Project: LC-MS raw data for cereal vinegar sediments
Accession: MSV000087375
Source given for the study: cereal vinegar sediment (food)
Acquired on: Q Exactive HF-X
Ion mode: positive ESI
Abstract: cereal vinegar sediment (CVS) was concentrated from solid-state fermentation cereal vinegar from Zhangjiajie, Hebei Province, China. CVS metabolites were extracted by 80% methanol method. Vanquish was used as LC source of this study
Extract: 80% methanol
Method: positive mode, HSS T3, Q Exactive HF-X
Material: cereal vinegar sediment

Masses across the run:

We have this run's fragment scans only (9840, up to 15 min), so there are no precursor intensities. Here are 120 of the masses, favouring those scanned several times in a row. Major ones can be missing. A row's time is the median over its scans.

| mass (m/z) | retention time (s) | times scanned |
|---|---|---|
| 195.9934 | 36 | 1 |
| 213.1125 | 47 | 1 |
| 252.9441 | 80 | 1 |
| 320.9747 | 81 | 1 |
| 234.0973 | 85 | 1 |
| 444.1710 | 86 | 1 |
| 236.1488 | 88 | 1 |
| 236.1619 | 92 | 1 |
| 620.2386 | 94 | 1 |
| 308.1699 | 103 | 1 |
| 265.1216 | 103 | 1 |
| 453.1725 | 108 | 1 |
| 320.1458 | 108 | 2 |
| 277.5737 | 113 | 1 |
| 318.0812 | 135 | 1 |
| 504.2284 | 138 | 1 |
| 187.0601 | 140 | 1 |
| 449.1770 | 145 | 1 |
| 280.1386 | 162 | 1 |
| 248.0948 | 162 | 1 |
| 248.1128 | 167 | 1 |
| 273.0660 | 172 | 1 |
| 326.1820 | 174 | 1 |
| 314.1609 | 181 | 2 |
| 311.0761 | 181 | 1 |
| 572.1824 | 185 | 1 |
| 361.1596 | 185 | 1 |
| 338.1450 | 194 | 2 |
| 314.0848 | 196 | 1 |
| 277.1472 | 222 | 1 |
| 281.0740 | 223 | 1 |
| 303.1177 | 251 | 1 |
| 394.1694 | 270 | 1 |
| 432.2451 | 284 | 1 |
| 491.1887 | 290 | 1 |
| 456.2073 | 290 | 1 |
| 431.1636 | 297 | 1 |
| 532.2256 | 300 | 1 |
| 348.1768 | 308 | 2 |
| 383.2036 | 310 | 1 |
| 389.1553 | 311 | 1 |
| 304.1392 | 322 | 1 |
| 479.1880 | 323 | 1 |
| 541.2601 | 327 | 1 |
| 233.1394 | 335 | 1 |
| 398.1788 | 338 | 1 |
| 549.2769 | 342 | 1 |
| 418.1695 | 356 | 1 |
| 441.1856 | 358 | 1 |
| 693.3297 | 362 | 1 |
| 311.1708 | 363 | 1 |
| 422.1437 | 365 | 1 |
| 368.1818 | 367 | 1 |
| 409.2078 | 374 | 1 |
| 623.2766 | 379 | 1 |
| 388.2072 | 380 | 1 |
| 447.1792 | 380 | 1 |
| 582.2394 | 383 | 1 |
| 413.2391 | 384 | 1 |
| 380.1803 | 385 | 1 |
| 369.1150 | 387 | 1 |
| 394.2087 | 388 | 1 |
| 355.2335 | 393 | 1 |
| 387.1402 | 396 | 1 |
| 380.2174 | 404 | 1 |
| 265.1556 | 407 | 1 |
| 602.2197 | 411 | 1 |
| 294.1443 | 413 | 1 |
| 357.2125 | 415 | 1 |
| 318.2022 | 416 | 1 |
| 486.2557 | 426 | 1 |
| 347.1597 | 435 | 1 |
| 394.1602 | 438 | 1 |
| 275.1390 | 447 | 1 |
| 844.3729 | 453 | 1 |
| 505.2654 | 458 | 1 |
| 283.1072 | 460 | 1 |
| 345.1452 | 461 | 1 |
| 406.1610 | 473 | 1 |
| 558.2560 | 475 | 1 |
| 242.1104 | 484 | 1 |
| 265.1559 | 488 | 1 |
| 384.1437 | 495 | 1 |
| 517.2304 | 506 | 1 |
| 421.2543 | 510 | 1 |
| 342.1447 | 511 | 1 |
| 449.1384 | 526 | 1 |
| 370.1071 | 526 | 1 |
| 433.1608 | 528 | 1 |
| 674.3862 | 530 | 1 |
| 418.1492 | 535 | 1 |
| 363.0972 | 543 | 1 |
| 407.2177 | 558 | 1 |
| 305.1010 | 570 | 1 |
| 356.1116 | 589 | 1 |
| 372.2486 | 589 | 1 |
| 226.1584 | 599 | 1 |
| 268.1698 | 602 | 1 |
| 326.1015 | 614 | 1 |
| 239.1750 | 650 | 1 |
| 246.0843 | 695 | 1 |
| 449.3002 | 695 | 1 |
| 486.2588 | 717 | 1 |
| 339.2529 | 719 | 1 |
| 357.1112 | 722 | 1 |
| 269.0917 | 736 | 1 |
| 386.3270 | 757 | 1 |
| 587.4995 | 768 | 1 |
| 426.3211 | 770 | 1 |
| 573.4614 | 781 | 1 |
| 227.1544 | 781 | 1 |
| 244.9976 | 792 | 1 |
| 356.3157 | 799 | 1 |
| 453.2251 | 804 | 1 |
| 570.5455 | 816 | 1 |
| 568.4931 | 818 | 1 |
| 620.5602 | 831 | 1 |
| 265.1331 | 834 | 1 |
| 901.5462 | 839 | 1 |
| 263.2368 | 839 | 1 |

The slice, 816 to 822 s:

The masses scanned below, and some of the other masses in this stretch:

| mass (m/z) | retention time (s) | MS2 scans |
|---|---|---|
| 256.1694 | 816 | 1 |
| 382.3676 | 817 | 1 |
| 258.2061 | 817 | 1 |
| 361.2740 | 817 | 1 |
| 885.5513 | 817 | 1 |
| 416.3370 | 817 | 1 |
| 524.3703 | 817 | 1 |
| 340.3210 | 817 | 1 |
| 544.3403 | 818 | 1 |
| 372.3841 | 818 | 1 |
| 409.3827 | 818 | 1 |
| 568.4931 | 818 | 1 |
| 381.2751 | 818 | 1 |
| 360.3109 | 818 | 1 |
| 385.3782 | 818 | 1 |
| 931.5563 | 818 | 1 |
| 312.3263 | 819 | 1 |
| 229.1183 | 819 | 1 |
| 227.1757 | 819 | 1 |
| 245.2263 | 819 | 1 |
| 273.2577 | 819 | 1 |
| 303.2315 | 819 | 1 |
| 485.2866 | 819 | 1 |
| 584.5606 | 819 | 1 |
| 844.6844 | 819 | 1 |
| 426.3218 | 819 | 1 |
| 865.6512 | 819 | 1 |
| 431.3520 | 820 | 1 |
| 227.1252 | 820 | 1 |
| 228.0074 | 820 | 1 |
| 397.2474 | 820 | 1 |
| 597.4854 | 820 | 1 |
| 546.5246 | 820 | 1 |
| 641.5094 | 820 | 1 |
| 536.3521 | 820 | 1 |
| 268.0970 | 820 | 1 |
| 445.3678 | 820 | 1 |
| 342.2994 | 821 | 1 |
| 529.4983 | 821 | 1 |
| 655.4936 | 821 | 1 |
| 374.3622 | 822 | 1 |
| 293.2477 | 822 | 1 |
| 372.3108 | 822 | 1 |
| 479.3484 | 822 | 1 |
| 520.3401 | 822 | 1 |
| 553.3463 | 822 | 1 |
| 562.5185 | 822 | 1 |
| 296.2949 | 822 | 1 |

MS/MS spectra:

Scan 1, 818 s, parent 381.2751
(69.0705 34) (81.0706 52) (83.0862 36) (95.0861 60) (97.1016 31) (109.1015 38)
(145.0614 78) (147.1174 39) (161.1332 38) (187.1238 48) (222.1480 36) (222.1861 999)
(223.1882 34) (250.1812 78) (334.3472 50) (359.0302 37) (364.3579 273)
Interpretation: Candidate ion formulas, none certain: C21H37N2O4+ 0.23. Low-mass fragments fit 145.0614 C5H9N2O3+, 95.0861 C7H11+, 81.0706 C6H9+.

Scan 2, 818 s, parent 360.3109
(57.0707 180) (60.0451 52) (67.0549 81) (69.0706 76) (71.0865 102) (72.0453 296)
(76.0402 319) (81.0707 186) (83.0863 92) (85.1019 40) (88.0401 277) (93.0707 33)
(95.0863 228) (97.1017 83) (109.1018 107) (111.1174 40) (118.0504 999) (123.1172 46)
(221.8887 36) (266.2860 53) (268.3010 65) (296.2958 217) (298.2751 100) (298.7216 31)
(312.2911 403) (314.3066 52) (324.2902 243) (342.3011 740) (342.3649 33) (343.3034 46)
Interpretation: Likely formula C20H41NO4 ([M+H]+, ion C20H42NO4+). Confidence 0.98. Likely class: Carboxylic acids and derivatives.
Candidates for C20H41NO4 [M+H]+, with the chance of each:
- 17% CCCCCCCCCCCCCCCC(O)C(CO)NCC(=O)O (in silico)
- 83% none of these
Assigned peaks:
- 342.3011 C20H40NO3+ (loss of H2O)
- 324.2902 C20H38NO2+ (loss of 2 H2O)
- 314.3066 C19H40NO2+ (loss of CH2O2)
- 312.2911 C19H38NO2+ (loss of CH4O2)
- 298.2751 C18H36NO2+ (loss of C2H6O2)
- 296.2958 C19H38NO+ (loss of CH2O2 + H2O)
- 268.3010 C18H38N+ (loss of C2H4O4)
- 266.2860 C18H36N+ (loss of C2H6O4)
- 123.1172 C9H15+
- 118.0504 C4H8NO3+
- 111.1174 C8H15+
- 109.1018 C8H13+
- 97.1017 C7H13+
- 95.0863 C7H11+
- 88.0401 C3H6NO2+
- 85.1019 C6H13+
- 83.0863 C6H11+
- 81.0707 C6H9+
- 76.0402 C2H6NO2+
- 72.0453 C3H6NO+
- 71.0865 C5H11+
- 69.0706 C5H9+
- 67.0549 C5H7+
- 60.0451 C2H6NO+
- 57.0707 C4H9+

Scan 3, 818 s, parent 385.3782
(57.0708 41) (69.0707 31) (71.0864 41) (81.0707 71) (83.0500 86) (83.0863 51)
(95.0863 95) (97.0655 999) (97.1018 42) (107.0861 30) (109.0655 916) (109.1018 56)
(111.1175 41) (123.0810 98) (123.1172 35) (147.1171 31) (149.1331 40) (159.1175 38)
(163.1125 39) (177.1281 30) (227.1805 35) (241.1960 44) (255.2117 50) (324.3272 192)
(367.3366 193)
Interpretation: Candidate ion formulas, none certain: C23H49N2O2+ 0.51. If right, neutral C23H48N2O2, [M+H]+. Under C23H49N2O2+: fragments: 324.3272 C21H42NO+, 123.0810 C8H11O+, 111.1175 C8H15+, 109.1018 C8H13+, 109.0655 C7H9O+, 97.1018 C7H13+, 97.0655 C6H9O+, 95.0863 C7H11+, 83.0863 C6H11+, 83.0500 C5H7O+, 81.0707 C6H9+, 71.0864 C5H11+, 57.0708 C4H9+.

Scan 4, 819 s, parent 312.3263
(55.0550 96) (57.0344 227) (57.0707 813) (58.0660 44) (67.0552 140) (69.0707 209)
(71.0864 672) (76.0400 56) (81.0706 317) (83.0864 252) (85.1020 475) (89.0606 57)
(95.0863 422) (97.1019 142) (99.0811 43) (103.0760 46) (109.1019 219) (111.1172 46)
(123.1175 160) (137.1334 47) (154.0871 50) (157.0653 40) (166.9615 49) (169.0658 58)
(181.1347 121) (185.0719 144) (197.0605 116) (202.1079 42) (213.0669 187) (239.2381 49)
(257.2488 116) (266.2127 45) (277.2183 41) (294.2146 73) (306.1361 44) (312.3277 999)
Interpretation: The ion is C20H42NO+. Confidence 0.94.
Assigned peaks:
- 312.3277 C20H42NO+ precursor
- 239.2381 C16H31O+ (loss of C4H11N)
- 137.1334 C10H17+
- 123.1175 C9H15+
- 111.1172 C8H15+
- 109.1019 C8H13+
- 99.0811 C6H11O+
- 97.1019 C7H13+
- 95.0863 C7H11+
- 85.1020 C6H13+
- 83.0864 C6H11+
- 81.0706 C6H9+
- 71.0864 C5H11+
- 69.0707 C5H9+
- 67.0552 C5H7+
- 58.0660 C3H8N+
- 57.0707 C4H9+
- 57.0344 C3H5O+
- 55.0550 C4H7+

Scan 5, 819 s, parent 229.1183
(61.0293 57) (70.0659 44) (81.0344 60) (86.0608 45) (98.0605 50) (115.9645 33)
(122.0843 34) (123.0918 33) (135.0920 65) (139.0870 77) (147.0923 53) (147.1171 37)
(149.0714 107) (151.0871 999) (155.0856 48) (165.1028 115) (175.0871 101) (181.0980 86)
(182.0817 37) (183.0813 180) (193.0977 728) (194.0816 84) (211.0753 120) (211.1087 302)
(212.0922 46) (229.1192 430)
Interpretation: Likely formula C10H16N2O4 ([M+H]+, ion C10H17N2O4+). Confidence 0.99. Likely class: Diazines.
Assigned peaks:
- 229.1192 C10H17N2O4+ precursor
- 212.0922 C10H14NO4+ (loss of NH3)
- 211.1087 C10H15N2O3+ (loss of H2O)
- 194.0816 C10H12NO3+ (loss of H2O + NH3)
- 193.0977 C10H13N2O2+ (loss of 2 H2O)
- 181.0980 C9H13N2O2+ (loss of CH4O2)
- 175.0871 C10H11N2O+ (loss of 3 H2O)
- 165.1028 C9H13N2O+ (loss of CH2O2 + H2O)
- 151.0871 C8H11N2O+ (loss of C2H6O3)
- 149.0714 C8H9N2O+
- 147.0923 C9H11N2+
- 139.0870 C7H11N2O+ (loss of C3H6O3)
- 135.0920 C8H11N2+ (loss of C2H6O4)
- 98.0605 C5H8NO+
- 86.0608 C4H8NO+
- 81.0344 C5H5O+
- 70.0659 C4H8N+
- 61.0293 C2H5O2+

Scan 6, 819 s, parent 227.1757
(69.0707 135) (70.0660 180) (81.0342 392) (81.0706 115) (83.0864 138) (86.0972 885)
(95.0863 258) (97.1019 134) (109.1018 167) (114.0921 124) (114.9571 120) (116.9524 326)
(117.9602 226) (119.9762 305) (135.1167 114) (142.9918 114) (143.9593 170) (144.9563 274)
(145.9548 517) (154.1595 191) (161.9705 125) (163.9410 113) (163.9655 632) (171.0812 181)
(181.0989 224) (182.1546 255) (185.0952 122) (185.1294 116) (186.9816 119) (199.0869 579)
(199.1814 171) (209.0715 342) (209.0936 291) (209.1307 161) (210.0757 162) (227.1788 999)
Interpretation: Tentative composition C12H23N2O2+. The call may need more than this one scan.

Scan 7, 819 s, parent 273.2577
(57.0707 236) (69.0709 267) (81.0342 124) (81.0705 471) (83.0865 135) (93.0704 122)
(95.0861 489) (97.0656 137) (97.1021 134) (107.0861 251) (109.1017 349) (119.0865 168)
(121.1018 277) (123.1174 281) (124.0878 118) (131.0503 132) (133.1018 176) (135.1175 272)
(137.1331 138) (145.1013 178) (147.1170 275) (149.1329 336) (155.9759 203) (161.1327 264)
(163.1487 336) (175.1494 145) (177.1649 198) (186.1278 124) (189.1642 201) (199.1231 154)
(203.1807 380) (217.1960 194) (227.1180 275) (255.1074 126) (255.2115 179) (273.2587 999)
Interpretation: The ion is C20H33+. Confidence 1.00.
Assigned peaks:
- 273.2587 C20H33+ precursor
- 217.1960 C16H25+ (loss of C4H8)
- 203.1807 C15H23+ (loss of C5H10)
- 189.1642 C14H21+ (loss of C6H12)
- 177.1649 C13H21+ (loss of C7H12)
- 175.1494 C13H19+ (loss of C7H14)
- 163.1487 C12H19+
- 161.1327 C12H17+
- 149.1329 C11H17+
- 147.1170 C11H15+
- 145.1013 C11H13+
- 137.1331 C10H17+
- 135.1175 C10H15+
- 133.1018 C10H13+
- 123.1174 C9H15+
- 121.1018 C9H13+
- 119.0865 C9H11+
- 109.1017 C8H13+
- 107.0861 C8H11+
- 97.1021 C7H13+
- 95.0861 C7H11+
- 93.0704 C7H9+
- 83.0865 C6H11+
- 81.0705 C6H9+
- 69.0709 C5H9+
- 57.0707 C4H9+

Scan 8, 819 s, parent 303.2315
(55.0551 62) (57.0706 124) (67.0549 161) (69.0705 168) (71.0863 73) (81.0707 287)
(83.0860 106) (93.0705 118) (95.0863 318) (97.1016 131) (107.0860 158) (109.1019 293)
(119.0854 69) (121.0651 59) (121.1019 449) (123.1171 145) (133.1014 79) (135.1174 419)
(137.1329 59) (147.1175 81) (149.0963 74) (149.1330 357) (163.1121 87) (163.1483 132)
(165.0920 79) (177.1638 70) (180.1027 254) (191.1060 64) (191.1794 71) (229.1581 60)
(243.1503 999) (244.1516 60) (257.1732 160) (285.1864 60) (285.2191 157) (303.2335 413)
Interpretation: The ion is C20H31O2+. Confidence 1.00.
Assigned peaks:
- 303.2335 C20H31O2+ precursor
- 191.1794 C14H23+
- 177.1638 C13H21+
- 165.0920 C10H13O2+
- 163.1483 C12H19+
- 163.1121 C11H15O+
- 149.1330 C11H17+
- 149.0963 C10H13O+
- 147.1175 C11H15+
- 137.1329 C10H17+
- 135.1174 C10H15+
- 133.1014 C10H13+
- 123.1171 C9H15+
- 121.1019 C9H13+
- 121.0651 C8H9O+
- 119.0854 C9H11+
- 109.1019 C8H13+
- 107.0860 C8H11+
- 97.1016 C7H13+
- 95.0863 C7H11+
- 93.0705 C7H9+
- 83.0860 C6H11+
- 81.0707 C6H9+
- 71.0863 C5H11+
- 69.0705 C5H9+
- 67.0549 C5H7+
- 57.0706 C4H9+
- 55.0551 C4H7+

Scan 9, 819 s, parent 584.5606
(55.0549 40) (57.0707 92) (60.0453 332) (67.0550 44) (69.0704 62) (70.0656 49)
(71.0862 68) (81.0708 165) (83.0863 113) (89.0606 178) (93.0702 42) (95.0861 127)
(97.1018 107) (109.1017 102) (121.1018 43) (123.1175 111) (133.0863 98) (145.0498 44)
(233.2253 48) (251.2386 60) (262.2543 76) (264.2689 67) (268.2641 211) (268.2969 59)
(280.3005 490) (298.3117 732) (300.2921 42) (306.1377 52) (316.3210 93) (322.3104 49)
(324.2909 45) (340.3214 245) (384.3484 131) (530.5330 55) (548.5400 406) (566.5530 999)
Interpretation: Likely formula C36H73NO4 ([M+H]+, ion C36H74NO4+). Confidence 0.90. Likely class: Sphingolipids.
Assigned peaks:
- 566.5530 C36H72NO3+ (loss of H2O)
- 530.5330 C36H68NO+ (loss of 3 H2O)
- 384.3484 C23H46NO3+
- 340.3214 C21H42NO2+
- 300.2921 C18H38NO2+
- 298.3117 C19H40NO+
- 280.3005 C19H38N+
- 268.2641 C17H34NO+
- 264.2689 C18H34N+
- 262.2543 C18H32N+
- 251.2386 C17H31O+
- 145.0498 C6H9O4+
- 123.1175 C9H15+
- 121.1018 C9H13+
- 109.1017 C8H13+
- 97.1018 C7H13+
- 95.0861 C7H11+
- 93.0702 C7H9+
- 83.0863 C6H11+
- 81.0708 C6H9+
- 71.0862 C5H11+
- 70.0656 C4H8N+
- 69.0704 C5H9+
- 67.0550 C5H7+
- 60.0453 C2H6NO+
- 57.0707 C4H9+

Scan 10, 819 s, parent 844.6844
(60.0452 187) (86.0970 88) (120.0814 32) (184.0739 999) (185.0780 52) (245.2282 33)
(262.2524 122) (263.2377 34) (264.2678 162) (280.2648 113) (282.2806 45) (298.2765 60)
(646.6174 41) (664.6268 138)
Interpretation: Low-mass fragments fit 86.0970 C5H12N+, 60.0452 C2H6NO+.

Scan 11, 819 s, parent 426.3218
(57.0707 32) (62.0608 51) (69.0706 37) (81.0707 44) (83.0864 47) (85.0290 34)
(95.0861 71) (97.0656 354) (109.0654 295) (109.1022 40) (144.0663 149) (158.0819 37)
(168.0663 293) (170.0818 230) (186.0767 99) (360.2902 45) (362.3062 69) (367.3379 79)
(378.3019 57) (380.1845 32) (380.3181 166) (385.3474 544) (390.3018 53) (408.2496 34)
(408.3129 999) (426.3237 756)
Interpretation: The ion is C24H44NO5+. Confidence 0.98.
Assigned peaks:
- 426.3237 C24H44NO5+ precursor
- 408.3129 C24H42NO4+ (loss of H2O)
- 390.3018 C24H40NO3+ (loss of 2 H2O)
- 380.3181 C23H42NO3+ (loss of CH2O2)
- 378.3019 C23H40NO3+ (loss of CH4O2)
- 362.3062 C23H40NO2+ (loss of CH2O2 + H2O)
- 360.2902 C23H38NO2+
- 186.0767 C8H12NO4+
- 170.0818 C8H12NO3+
- 168.0663 C8H10NO3+
- 144.0663 C6H10NO3+
- 109.1022 C8H13+
- 109.0654 C7H9O+
- 97.0656 C6H9O+
- 95.0861 C7H11+
- 83.0864 C6H11+
- 81.0707 C6H9+
- 62.0608 C2H8NO+

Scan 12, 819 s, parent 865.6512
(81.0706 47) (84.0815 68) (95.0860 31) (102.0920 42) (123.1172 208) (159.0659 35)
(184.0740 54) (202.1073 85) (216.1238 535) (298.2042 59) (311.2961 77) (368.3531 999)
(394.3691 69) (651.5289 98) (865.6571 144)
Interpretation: Low-mass fragments fit 123.1172 C9H15+, 84.0815 C5H10N+.

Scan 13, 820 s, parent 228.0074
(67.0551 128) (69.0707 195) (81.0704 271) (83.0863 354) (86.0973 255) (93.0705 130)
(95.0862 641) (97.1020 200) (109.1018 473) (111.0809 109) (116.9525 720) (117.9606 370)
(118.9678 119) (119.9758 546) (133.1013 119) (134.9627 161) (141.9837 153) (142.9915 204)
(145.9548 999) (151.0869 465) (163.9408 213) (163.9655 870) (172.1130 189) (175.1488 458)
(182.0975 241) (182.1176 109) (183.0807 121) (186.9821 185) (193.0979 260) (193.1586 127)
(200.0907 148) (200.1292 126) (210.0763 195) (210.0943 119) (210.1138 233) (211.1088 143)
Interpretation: No confident match or formula.

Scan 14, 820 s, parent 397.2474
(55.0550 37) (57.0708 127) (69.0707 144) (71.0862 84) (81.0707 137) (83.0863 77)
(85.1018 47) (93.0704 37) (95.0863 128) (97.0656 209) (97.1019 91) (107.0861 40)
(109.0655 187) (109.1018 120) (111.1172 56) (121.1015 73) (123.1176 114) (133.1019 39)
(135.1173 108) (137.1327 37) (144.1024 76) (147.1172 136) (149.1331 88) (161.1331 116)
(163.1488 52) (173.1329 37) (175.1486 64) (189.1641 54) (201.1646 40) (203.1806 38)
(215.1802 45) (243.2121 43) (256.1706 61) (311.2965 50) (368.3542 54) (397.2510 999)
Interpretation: Candidate ion formulas, none certain: C24H33N2O3+ 0.17. Low-mass fragments fit 173.1329 C13H17+, 163.1488 C12H19+, 161.1331 C12H17+, 149.1331 C11H17+, 147.1172 C11H15+, 144.1024 C7H14NO2+, 137.1327 C10H17+, 135.1173 C10H15+, 133.1019 C10H13+, 123.1176 C9H15+, 121.1015 C9H13+, 111.1172 C8H15+, 109.1018 C8H13+, 109.0655 C7H9O+, 107.0861 C8H11+, 97.1019 C7H13+, 97.0656 C6H9O+, 95.0863 C7H11+, 93.0704 C7H9+, 85.1018 C6H13+, 83.0863 C6H11+, 81.0707 C6H9+, 71.0862 C5H11+, 69.0707 C5H9+.

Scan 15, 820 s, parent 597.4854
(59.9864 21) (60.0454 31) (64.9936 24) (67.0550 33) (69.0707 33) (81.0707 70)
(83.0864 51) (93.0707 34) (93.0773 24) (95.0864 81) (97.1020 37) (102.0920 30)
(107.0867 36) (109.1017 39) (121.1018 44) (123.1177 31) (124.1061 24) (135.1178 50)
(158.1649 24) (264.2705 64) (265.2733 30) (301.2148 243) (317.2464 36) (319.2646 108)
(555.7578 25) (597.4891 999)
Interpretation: Likely formula C37H66O4 ([M+Na]+, ion C37H66NaO4+). Confidence 0.83. Likely class: Fatty Acyls.
Candidates for C37H66O4 [M+Na]+, with the chance of each:
- 15% CCC=CCC=CCC=CCCCCCCCC(=O)OC(CCCCCCCCCC)CCCCCCCC(=O)O
- 6% 8-[(Z)-nonadec-9-enoyl]oxyoctadeca-9,12-dienoic acid, CCCCCC=CCC=CC(CCCCCCC(=O)O)OC(=O)CCCCCCCC=CCCCCCCCCC
- 79% none of these
Assigned peaks:
- 597.4891 C37H66NaO4+ precursor
- 319.2646 C21H35O2+
- 317.2464 C19H34NaO2+
- 301.2148 C18H30NaO2+
- 135.1178 C10H15+
- 123.1177 C9H15+
- 121.1018 C9H13+
- 109.1017 C8H13+
- 107.0867 C8H11+
- 97.1020 C7H13+
- 95.0864 C7H11+
- 93.0707 C7H9+
- 83.0864 C6H11+
- 81.0707 C6H9+
- 69.0707 C5H9+
- 67.0550 C5H7+

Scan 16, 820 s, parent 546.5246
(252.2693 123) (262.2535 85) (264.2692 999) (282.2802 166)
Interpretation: The fragments point to ceramide: Cer 18:1;O2/18:1, C36H69NO3, [M+H-H2O]+.
Assigned peaks:
- 282.2802 C18H36NO+
- 264.2692 C18H34N+
- 262.2535 C18H32N+
- 252.2693 C17H34N+

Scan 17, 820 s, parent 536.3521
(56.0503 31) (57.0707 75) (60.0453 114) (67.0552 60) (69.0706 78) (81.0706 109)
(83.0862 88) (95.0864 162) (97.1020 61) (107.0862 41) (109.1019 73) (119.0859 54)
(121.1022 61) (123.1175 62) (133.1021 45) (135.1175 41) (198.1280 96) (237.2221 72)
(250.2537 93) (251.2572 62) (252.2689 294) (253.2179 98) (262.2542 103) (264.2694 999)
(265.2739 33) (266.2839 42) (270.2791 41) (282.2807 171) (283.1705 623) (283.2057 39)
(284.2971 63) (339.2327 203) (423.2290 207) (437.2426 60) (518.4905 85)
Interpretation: Candidate ion formulas, none certain: C37H46NO2+ 0.58. Under C37H46NO2+: assigned product ions: 339.2327 C23H31O2+, 283.1705 C19H23O2+, 282.2807 C18H36NO+, 264.2694 C18H34N+, 262.2542 C18H32N+, 253.2179 C16H29O2+, 252.2689 C17H34N+, 250.2537 C17H32N+, 237.2221 C16H29O+, 198.1280 C14H16N+, 135.1175 C10H15+, 133.1021 C10H13+, 123.1175 C9H15+, 121.1022 C9H13+, 119.0859 C9H11+, 109.1019 C8H13+, 107.0862 C8H11+, 97.1020 C7H13+, 95.0864 C7H11+, 83.0862 C6H11+, 81.0706 C6H9+, 69.0706 C5H9+, 67.0552 C5H7+, 60.0453 C2H6NO+, 57.0707 C4H9+.

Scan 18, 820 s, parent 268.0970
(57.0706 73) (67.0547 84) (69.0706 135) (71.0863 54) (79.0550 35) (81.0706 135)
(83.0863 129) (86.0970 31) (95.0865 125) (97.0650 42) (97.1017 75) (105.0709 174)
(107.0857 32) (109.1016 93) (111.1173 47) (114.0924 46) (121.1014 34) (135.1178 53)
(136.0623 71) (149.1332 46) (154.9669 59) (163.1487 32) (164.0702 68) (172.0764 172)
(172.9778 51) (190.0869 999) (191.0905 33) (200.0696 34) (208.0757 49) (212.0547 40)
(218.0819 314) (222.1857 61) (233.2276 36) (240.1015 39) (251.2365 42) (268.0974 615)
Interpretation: Tentative composition C16H14NO3+. The call may need more than this one scan.

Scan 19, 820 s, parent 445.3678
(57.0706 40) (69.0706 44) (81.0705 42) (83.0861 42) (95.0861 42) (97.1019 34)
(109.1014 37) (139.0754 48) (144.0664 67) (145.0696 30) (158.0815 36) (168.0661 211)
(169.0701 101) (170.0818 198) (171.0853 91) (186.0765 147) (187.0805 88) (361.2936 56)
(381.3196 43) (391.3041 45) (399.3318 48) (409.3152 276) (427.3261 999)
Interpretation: The ion is C29H49O3+. A better scan would help confirm this. Some main peaks are unassigned, so the spectrum may be mixed.

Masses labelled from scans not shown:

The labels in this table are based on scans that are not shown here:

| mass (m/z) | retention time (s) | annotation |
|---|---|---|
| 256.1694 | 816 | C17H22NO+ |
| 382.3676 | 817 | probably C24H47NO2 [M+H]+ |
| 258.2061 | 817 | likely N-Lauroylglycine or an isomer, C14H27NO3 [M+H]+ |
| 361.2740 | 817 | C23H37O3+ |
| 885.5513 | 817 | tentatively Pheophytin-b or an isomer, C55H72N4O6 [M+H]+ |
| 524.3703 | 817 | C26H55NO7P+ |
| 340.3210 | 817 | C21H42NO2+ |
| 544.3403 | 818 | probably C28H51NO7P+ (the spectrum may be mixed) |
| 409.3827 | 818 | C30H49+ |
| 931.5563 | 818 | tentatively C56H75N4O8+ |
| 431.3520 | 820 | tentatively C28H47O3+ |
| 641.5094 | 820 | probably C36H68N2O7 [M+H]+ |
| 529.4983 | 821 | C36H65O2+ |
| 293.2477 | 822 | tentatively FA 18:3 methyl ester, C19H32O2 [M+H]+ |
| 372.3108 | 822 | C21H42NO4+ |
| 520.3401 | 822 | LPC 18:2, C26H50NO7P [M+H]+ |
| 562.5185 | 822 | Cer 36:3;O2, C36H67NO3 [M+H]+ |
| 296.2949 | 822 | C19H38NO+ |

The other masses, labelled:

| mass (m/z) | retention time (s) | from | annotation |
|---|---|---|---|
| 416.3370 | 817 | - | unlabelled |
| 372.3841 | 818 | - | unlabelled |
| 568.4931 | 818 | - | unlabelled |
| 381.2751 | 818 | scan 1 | unlabelled |
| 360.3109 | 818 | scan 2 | probably C20H41NO4 [M+H]+ |
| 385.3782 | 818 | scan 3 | unlabelled |
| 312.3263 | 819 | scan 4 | C20H42NO+ |
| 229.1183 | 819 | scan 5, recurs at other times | probably C10H16N2O4 [M+H]+ (perhaps background, or a peak's tail) |
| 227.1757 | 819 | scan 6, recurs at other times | tentatively C12H23N2O2+ (perhaps background, or a peak's tail) |
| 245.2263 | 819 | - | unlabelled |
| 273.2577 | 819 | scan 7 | C20H33+ |
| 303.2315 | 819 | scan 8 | C20H31O2+ |
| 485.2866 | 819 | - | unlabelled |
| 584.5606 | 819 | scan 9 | probably C36H73NO4 [M+H]+ |
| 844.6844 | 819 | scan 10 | unlabelled |
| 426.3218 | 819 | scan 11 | C24H44NO5+ |
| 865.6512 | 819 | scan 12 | unlabelled |
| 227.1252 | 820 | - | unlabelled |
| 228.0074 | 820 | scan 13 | unlabelled |
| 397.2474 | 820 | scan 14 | unlabelled |
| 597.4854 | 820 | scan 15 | probably C37H66O4 [M+Na]+ |
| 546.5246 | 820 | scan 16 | Cer 18:1;O2/18:1, C36H69NO3 [M+H-H2O]+ |
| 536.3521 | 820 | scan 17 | unlabelled |
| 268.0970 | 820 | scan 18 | tentatively C16H14NO3+ |
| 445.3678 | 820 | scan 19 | probably C29H49O3+ (the spectrum may be mixed) |
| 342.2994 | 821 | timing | probably [M+H-H2O]+ of the molecule that gives 360.3109 (C20H41NO4) |
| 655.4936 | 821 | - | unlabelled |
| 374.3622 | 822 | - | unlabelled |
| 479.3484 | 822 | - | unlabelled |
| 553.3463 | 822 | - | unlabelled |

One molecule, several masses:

- At 818 s, 2 masses probably come from one molecule, C20H41NO4: 360.3109 [M+H]+ and 342.2994 [M+H-H2O]+.